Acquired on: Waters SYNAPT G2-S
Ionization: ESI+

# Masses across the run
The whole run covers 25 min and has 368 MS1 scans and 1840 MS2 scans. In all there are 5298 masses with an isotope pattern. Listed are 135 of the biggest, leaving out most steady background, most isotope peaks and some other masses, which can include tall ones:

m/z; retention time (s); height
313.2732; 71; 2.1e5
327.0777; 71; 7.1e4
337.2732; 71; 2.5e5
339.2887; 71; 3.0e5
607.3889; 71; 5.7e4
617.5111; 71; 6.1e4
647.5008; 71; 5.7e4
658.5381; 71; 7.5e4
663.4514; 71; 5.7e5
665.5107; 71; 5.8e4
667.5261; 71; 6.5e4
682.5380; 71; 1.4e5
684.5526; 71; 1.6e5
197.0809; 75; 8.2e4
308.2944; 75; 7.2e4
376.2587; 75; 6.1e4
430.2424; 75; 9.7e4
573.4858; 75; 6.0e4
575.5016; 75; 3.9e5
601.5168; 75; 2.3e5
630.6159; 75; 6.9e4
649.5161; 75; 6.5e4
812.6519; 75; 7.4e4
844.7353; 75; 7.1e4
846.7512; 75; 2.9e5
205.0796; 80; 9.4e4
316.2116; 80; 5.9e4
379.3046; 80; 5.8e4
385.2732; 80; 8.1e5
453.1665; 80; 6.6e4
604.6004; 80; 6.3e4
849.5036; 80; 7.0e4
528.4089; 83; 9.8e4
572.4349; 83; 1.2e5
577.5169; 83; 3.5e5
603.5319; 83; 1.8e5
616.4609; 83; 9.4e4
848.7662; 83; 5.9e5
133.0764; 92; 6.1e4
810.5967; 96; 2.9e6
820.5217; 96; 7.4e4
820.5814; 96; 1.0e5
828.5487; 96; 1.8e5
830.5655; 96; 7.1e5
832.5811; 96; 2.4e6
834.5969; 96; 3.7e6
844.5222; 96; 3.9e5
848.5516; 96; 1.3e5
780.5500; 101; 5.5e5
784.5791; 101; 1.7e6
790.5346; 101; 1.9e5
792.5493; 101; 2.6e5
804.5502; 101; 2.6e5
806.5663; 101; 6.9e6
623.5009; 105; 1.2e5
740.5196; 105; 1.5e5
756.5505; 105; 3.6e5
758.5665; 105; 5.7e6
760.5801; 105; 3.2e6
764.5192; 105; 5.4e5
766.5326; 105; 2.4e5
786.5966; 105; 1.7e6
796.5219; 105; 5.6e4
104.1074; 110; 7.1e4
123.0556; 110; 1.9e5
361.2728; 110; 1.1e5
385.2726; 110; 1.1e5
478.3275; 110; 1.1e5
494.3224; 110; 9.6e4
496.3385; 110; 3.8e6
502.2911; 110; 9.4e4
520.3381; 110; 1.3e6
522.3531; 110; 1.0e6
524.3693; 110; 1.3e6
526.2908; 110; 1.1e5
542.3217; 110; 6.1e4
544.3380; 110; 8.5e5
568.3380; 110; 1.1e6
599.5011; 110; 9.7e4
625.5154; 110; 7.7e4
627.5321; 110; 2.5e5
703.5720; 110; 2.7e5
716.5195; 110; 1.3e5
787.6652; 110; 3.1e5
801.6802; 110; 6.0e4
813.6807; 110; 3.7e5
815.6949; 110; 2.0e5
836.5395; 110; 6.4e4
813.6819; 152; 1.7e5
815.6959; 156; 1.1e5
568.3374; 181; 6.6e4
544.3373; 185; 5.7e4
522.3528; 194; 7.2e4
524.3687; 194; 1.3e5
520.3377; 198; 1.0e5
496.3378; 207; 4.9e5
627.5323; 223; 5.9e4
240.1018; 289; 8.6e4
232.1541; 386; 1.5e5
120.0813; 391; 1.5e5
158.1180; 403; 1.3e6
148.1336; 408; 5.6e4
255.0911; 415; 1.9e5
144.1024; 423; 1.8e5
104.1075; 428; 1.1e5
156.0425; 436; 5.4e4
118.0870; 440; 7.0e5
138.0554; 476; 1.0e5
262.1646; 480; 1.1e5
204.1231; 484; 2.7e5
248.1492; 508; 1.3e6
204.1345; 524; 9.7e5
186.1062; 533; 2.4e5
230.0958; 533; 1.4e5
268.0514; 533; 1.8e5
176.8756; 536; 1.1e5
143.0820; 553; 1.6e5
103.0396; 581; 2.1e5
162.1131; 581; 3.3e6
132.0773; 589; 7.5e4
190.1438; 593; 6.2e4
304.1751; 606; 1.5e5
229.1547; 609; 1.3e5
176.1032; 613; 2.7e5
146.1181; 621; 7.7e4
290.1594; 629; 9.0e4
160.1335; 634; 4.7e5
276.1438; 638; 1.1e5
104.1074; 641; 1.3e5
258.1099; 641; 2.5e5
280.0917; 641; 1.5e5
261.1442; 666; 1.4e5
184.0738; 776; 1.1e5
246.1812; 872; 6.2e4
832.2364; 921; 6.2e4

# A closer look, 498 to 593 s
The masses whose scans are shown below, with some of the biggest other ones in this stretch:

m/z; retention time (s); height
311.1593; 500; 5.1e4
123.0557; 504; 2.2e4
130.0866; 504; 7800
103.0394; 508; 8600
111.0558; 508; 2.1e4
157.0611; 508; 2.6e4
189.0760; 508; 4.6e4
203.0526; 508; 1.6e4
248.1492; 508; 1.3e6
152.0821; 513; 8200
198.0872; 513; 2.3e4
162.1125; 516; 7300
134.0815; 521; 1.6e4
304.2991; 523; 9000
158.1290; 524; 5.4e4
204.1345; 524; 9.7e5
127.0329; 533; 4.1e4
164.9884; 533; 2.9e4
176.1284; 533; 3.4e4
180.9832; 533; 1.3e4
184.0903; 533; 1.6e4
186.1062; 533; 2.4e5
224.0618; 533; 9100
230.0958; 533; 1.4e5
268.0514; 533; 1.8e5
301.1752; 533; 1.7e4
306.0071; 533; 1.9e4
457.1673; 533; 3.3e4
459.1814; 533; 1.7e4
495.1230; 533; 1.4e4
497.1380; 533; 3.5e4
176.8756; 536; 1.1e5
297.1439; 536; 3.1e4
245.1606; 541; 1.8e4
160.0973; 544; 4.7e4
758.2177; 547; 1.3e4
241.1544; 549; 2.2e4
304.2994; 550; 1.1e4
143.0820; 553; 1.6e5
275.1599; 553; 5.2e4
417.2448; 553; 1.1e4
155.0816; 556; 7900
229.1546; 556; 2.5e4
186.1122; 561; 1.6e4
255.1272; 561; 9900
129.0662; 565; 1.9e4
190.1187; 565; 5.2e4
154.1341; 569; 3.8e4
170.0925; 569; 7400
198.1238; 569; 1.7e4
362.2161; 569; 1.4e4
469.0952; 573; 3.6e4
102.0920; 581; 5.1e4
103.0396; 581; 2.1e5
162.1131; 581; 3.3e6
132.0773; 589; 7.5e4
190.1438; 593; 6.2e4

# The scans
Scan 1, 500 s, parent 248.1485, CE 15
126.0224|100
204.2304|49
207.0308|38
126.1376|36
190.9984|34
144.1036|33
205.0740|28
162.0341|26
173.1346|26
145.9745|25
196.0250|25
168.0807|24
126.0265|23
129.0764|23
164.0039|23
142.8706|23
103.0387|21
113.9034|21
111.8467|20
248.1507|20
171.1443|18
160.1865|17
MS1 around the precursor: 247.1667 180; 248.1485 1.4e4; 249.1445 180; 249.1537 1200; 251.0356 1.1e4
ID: Ion formula probably C11H22NO5+. A better scan would help confirm this. Much of the strong signal is not assigned to this ion.

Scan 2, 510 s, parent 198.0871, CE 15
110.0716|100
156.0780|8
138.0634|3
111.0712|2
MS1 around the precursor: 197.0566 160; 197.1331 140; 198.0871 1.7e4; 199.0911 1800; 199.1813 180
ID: Likely N-Acetylhistidine, CC(=O)NC(Cc1cnc[nH]1)C(=O)O (C8H11N3O3, [M+H]+). Confidence 0.87. Class: Carboxylic acids and derivatives.
Ranked candidates for C8H11N3O3 [M+H]+: N-Acetylhistidine, CC(=O)NC(Cc1cnc[nH]1)C(=O)O 0.87 | none of these 0.13
Assigned peaks: m/z 110.0716 C5H8N3+ histidine immonium

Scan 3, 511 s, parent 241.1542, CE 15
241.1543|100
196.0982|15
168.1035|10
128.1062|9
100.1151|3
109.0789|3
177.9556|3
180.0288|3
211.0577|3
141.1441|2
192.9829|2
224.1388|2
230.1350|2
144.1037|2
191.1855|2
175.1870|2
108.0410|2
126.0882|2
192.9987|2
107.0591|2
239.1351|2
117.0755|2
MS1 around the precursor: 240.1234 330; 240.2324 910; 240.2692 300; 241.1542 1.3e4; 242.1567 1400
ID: Ion formula probably C12H21N2O3+.

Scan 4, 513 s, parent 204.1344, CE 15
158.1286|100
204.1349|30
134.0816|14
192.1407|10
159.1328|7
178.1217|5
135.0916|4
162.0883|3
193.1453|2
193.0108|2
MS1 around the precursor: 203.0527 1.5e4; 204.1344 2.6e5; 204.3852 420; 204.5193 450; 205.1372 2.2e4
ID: Ion formula probably C8H18N3O3+. This spectrum alone may not be enough to confirm it. Confidence 0.82.
Ranked candidates for C8H17N3O3 [M+H]+: CN=C(NC)NCCCC(O)C(=O)O (in silico) 0.10 | none of these 0.90
Assigned peaks: m/z 204.1349 precursor | m/z 158.1286 C7H16N3O+ | m/z 134.0816 C5H12NO3+

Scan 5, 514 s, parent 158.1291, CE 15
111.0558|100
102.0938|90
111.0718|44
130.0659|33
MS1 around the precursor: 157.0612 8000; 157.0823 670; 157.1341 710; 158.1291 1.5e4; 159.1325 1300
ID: Comes out with scan 4, whose fragments include this mass, so it may be a piece broken off in the ion source. From this scan alone: Ion formula C7H16N3O+; adduct and structure open. Possibly formed in the source. Much of the strong signal is not assigned to this ion.

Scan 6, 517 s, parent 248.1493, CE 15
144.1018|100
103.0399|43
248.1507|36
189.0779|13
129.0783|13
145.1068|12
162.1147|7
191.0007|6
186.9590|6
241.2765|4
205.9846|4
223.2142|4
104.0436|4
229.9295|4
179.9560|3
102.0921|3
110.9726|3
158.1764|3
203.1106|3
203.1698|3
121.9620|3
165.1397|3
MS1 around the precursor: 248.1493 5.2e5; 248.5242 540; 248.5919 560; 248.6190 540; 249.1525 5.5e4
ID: Tentatively the lipid CAR 4:0;O (C11H21NO5, [M+H]+). A better scan would help confirm this. Confidence 0.54.
Assigned peaks: m/z 248.1507 precursor | m/z 144.1018 C7H14NO2+ | m/z 103.0399 C4H7O3+

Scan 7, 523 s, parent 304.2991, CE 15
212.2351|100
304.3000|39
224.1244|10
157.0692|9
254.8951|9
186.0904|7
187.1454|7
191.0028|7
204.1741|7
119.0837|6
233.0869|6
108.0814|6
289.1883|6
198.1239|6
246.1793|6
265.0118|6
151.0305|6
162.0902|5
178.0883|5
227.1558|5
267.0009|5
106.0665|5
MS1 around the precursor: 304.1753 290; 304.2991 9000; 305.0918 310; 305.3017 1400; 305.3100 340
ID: Ion formula probably C21H38N+. Much of the strong signal is not assigned to this ion.

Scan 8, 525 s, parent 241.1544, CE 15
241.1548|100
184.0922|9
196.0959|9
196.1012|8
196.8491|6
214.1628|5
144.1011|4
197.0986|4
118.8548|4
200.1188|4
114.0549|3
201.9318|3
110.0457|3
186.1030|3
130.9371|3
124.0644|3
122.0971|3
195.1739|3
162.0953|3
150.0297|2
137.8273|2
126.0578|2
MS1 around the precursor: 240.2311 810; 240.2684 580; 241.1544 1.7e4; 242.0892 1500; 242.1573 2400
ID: Ion formula probably C12H21N2O3+. This spectrum alone may not be enough to confirm it.

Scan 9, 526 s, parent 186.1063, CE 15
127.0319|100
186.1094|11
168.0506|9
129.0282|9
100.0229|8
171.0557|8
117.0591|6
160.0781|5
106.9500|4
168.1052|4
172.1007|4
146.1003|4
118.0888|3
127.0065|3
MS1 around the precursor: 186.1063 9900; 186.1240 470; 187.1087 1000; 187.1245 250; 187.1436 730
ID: Ion formula probably C8H16N3S+. This spectrum alone may not be enough to confirm it. Confidence 0.59.
Assigned peaks: m/z 127.0319 C5H7N2S+

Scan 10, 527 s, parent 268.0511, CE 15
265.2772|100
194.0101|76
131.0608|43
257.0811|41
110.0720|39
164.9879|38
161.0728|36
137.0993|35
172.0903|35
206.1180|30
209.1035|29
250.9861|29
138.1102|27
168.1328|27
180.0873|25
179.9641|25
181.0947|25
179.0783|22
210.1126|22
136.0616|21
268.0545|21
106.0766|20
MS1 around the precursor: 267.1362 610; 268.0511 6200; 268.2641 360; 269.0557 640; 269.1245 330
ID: Ion formula probably C9H15KN3O2S+. This ion alone may not settle the call. Much of the strong signal is not assigned to this ion.

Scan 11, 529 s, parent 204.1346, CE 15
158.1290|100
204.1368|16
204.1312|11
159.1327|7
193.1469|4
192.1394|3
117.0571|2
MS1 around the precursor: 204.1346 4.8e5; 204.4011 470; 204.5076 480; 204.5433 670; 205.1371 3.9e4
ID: Ion C8H18N3O3+, likely [M+H]+ of C8H17N3O3; structure open. A better scan would help confirm this. Confidence 0.77.
Ranked candidates for C8H17N3O3 [M+H]+: CN=C(NC)NCCCC(O)C(=O)O (in silico) 0.13 | none of these 0.87
Assigned peaks: m/z 204.1368 precursor | m/z 158.1290 C7H16N3O+

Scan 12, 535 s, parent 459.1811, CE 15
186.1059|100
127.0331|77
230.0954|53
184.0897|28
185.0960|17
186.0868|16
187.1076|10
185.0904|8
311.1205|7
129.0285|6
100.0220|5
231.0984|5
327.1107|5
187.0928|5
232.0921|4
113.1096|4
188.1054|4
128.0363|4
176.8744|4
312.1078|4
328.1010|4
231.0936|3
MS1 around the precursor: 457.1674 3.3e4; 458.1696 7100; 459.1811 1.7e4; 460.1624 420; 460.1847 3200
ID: Appears at about the same time as scan 10, and the two masses fit one molecule, C9H15N3O2S, as [M+K]+ there and [2M+H]+ here. So this ion is probably C18H31N6O4S2+.
Assigned peaks: m/z 311.1205 C10H23N4O3S2+ | m/z 186.1059 C8H16N3S+ | m/z 186.0868 C7H12N3O3+ | m/z 185.0960 C13H13O+ | m/z 184.0897 C8H14N3S+ | m/z 127.0331 C5H7N2S+ | m/z 100.0220 C4H6NS+

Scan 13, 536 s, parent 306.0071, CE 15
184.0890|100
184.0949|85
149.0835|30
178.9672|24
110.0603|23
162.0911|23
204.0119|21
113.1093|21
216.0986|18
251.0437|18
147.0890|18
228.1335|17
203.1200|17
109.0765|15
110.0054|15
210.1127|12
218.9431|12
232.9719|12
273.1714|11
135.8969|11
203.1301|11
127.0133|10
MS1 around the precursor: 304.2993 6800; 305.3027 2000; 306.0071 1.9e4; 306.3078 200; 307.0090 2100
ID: Formula: undetermined. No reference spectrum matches.

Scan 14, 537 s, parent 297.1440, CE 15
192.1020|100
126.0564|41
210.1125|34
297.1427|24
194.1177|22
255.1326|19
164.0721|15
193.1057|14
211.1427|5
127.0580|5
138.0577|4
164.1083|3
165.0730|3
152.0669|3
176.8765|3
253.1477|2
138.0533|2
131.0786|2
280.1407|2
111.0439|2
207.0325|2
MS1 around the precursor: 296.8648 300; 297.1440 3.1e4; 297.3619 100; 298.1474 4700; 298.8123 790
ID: Ion formula probably C14H21N2O5+. Confidence 0.68. Class: Carboxylic acids and derivatives.
Ranked candidates for C14H20N2O5 [M+H]+: CC(=O)NC(CCCCn1cc(O)c(=O)cc1C)C(=O)O (in silico) 0.09 | CC(=O)NC(CCCCn1ccc(=O)c(O)c1C)C(=O)O (in silico) 0.04 | none of these 0.87
Assigned peaks: m/z 297.1427 precursor | m/z 255.1326 C12H19N2O4+ | m/z 210.1125 C11H16NO3+ | m/z 194.1177 C11H16NO2+ | m/z 192.1020 C11H14NO2+ | m/z 164.0721 C9H10NO2+

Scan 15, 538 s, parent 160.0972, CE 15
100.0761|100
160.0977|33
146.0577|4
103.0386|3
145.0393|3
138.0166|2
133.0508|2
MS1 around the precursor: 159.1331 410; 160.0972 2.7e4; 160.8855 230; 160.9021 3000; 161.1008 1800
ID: Ion C7H14NO3+, likely [M+H]+ of C7H13NO3; structure open. A better scan would help confirm this. Confidence 0.89.
Ranked candidates for C7H13NO3 [M+H]+: C2:0 N-Acyl 5-aminovaleric acid, CC(=O)NCCCCC(=O)O 0.10 | none of these 0.90
Assigned peaks: m/z 160.0977 precursor | m/z 100.0761 C5H10NO+

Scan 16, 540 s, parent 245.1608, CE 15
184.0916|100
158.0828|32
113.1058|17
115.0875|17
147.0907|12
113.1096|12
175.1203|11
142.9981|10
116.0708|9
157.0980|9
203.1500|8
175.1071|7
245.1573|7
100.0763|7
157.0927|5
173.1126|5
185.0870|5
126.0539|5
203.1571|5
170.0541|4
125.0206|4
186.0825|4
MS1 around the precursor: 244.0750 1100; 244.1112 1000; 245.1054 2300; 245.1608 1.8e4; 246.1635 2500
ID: Ion formula probably C10H21N4O3+. This spectrum alone may not be enough to confirm it. Much of the strong signal is not assigned to this ion.

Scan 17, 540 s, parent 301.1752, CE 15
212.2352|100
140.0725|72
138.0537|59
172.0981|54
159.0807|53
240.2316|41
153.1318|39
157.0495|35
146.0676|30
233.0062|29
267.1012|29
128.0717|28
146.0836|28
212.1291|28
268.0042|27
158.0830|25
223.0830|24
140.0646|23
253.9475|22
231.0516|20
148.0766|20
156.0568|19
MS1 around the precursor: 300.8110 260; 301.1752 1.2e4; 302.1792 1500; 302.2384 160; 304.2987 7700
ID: Low-mass fragments fit 128.0717 C6H10NO2+. Formula: undetermined. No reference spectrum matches.

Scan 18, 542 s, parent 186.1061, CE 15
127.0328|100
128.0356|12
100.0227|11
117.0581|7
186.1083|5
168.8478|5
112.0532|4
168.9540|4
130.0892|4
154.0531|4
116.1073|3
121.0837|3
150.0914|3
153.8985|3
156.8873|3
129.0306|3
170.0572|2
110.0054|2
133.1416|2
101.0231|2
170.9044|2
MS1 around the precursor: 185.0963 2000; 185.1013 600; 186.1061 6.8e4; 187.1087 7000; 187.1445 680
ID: Ion formula C8H16N3S+; adduct and structure open. Possibly formed in the source. Confidence 0.90.
Assigned peaks: m/z 186.1083 precursor | m/z 127.0328 C5H7N2S+ | m/z 100.0227 C4H6NS+

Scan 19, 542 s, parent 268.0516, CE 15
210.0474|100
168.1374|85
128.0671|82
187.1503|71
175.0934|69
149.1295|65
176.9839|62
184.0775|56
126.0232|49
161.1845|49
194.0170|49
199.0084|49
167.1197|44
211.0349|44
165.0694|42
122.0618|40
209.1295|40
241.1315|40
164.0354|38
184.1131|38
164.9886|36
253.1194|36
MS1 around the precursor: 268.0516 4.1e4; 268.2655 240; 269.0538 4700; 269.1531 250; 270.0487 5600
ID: Ion formula probably C9H15KN3O2S+. This ion alone may not settle the call. Much of the strong signal is not assigned to this ion.

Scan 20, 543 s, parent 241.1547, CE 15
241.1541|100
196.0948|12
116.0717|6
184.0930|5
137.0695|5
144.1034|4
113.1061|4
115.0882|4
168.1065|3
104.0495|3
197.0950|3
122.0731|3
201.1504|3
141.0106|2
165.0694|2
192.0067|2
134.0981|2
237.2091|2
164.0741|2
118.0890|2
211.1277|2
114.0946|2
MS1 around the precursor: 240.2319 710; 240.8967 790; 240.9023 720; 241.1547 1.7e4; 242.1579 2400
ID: Ion formula probably C12H21N2O3+. A better scan would help confirm this.

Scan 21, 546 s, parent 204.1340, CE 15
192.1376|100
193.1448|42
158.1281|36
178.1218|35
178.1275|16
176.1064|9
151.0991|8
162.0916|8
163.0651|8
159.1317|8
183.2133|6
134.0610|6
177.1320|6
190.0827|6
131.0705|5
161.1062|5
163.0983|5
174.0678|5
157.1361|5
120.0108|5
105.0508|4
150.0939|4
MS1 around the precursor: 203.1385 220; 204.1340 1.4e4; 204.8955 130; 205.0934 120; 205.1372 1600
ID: Ion formula probably C8H18N3O3+. This spectrum alone may not be enough to confirm it. Much of the strong signal is not assigned to this ion.

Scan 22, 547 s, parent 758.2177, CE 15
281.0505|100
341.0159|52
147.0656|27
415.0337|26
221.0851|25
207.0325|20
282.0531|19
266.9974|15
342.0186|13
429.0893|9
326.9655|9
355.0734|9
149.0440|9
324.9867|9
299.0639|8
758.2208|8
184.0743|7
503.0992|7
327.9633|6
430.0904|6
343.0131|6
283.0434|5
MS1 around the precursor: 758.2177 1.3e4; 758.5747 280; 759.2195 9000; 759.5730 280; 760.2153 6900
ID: Likely siloxane background ion. A better scan would help confirm this. Confidence 0.93.

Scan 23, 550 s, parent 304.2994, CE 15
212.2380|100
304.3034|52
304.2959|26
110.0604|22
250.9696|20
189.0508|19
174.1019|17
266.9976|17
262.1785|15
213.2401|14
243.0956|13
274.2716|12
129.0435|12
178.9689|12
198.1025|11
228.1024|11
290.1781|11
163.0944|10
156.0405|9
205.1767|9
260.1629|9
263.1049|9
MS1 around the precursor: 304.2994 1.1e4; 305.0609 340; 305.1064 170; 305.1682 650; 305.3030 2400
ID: [M]+ of C21H38N; a weak lead is Benzododecinium, CCCCCCCCCCCC[N+](C)(C)Cc1ccccc1 or something close to it. Much of the strong signal is not assigned to this ion.

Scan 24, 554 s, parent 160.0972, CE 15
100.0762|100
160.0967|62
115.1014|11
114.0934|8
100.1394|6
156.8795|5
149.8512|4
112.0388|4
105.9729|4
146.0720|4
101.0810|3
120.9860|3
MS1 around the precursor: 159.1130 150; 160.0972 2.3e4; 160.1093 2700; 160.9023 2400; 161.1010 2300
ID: Ion C7H14NO3+, likely [M+H]+ of C7H13NO3; structure open. A better scan would help confirm this. Confidence 0.77.
Assigned peaks: m/z 160.0967 precursor | m/z 112.0388 C5H6NO2+ | m/z 100.0762 C5H10NO+

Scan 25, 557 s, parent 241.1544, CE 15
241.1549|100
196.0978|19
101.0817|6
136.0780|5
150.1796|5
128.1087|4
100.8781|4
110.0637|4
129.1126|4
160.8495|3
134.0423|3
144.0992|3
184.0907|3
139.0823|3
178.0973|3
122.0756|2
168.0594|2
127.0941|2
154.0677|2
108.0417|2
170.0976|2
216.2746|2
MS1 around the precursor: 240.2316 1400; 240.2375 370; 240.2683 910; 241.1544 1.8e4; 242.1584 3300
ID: Ion formula probably C12H21N2O3+. A better scan would help confirm this.

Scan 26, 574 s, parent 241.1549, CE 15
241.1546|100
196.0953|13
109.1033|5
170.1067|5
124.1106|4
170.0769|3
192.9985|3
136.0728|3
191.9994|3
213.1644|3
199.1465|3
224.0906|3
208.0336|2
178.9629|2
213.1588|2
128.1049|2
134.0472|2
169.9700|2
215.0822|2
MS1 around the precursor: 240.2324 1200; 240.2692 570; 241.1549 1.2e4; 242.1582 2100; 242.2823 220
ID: Ion formula probably C12H21N2O3+. This spectrum alone may not be enough to confirm it.

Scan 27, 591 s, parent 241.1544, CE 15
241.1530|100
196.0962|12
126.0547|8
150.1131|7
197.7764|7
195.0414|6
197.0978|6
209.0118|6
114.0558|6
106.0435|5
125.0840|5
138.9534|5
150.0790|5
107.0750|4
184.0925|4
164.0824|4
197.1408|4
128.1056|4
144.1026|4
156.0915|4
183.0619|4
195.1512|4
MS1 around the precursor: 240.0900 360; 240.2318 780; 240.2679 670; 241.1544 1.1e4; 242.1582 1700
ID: Ion formula probably C12H21N2O3+. This spectrum alone may not be enough to confirm it.

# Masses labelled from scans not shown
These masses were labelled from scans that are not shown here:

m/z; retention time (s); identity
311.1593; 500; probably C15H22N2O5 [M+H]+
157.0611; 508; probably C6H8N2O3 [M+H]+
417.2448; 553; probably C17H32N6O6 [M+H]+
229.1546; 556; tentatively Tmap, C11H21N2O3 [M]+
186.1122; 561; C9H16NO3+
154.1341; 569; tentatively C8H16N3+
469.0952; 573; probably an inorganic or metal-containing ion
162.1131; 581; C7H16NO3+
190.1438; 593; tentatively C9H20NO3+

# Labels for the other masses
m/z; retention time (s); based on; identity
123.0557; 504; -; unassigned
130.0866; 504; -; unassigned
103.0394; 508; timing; probably an in-source fragment of the molecule that gives 248.1492 (tentatively CAR 4:0;O)
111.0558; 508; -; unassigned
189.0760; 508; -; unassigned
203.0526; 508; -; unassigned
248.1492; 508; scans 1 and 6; tentatively CAR 4:0;O, C11H21NO5 [M+H]+
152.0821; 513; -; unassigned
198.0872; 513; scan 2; likely N-Acetylhistidine, C8H11N3O3 [M+H]+
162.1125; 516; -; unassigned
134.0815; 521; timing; probably an in-source fragment of the molecule that gives 204.1345 (C8H17N3O3)
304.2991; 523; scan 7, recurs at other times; tentatively C21H38N+ (the spectrum may be mixed) (perhaps background, or a peak's tail)
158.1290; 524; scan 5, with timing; C7H16N3O+, probably an in-source fragment of the molecule that gives 204.1345 (C8H17N3O3)
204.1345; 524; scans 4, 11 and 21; probably C8H17N3O3 [M+H]+
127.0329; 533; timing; probably an in-source fragment of the molecule that gives 186.1062 (tentatively C8H16N3S+)
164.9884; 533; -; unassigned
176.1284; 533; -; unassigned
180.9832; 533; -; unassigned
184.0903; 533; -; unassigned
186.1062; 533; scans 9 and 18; tentatively C8H16N3S+
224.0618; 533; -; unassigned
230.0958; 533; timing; probably [M+H]+ of the molecule that gives 268.0514 (tentatively C9H15N3O2S)
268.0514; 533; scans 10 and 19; tentatively C9H15KN3O2S+ (the spectrum may be mixed), which with 230.0958, 459.1814 and 497.1380 fits [M+K]+ of C9H15N3O2S
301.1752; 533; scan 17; unassigned
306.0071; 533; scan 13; unassigned
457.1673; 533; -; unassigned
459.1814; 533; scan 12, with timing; probably [2M+H]+ of the molecule that gives 268.0514 (tentatively C9H15N3O2S)
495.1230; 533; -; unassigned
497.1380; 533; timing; probably [2M+K]+ of the molecule that gives 268.0514 (tentatively C9H15N3O2S)
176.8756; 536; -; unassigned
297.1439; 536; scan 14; tentatively C14H21N2O5+
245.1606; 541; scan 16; tentatively C10H21N4O3+ (the spectrum may be mixed)
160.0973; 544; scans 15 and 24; probably C7H13NO3 [M+H]+
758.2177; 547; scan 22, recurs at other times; probably a siloxane background ion (perhaps background, or a peak's tail)
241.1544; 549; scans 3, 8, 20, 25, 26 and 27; tentatively C12H21N2O3+
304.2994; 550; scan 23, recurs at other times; tentatively Benzododecinium or an isomer, C21H38N [M]+ (the spectrum may be mixed), usually a lab contaminant (perhaps background, or a peak's tail)
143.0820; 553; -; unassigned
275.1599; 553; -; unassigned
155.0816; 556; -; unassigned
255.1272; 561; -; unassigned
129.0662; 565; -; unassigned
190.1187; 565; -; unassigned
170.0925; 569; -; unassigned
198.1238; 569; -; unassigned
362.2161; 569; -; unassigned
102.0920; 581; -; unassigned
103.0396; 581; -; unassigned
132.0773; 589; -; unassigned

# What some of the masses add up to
- At 508 s, 2 masses probably come from one molecule, tentatively CAR 4:0;O (C11H21NO5): 248.1492 [M+H]+ and 103.0394 fragment.
- At 524 s, 3 masses probably come from one molecule, C8H17N3O3: 204.1345 [M+H]+, 134.0815 fragment and 158.1290 fragment.
- At 533 s, 4 masses probably come from one molecule, C9H15N3O2S: 268.0514 [M+K]+, 230.0958 [M+H]+, 459.1814 [2M+H]+ and 497.1380 [2M+K]+.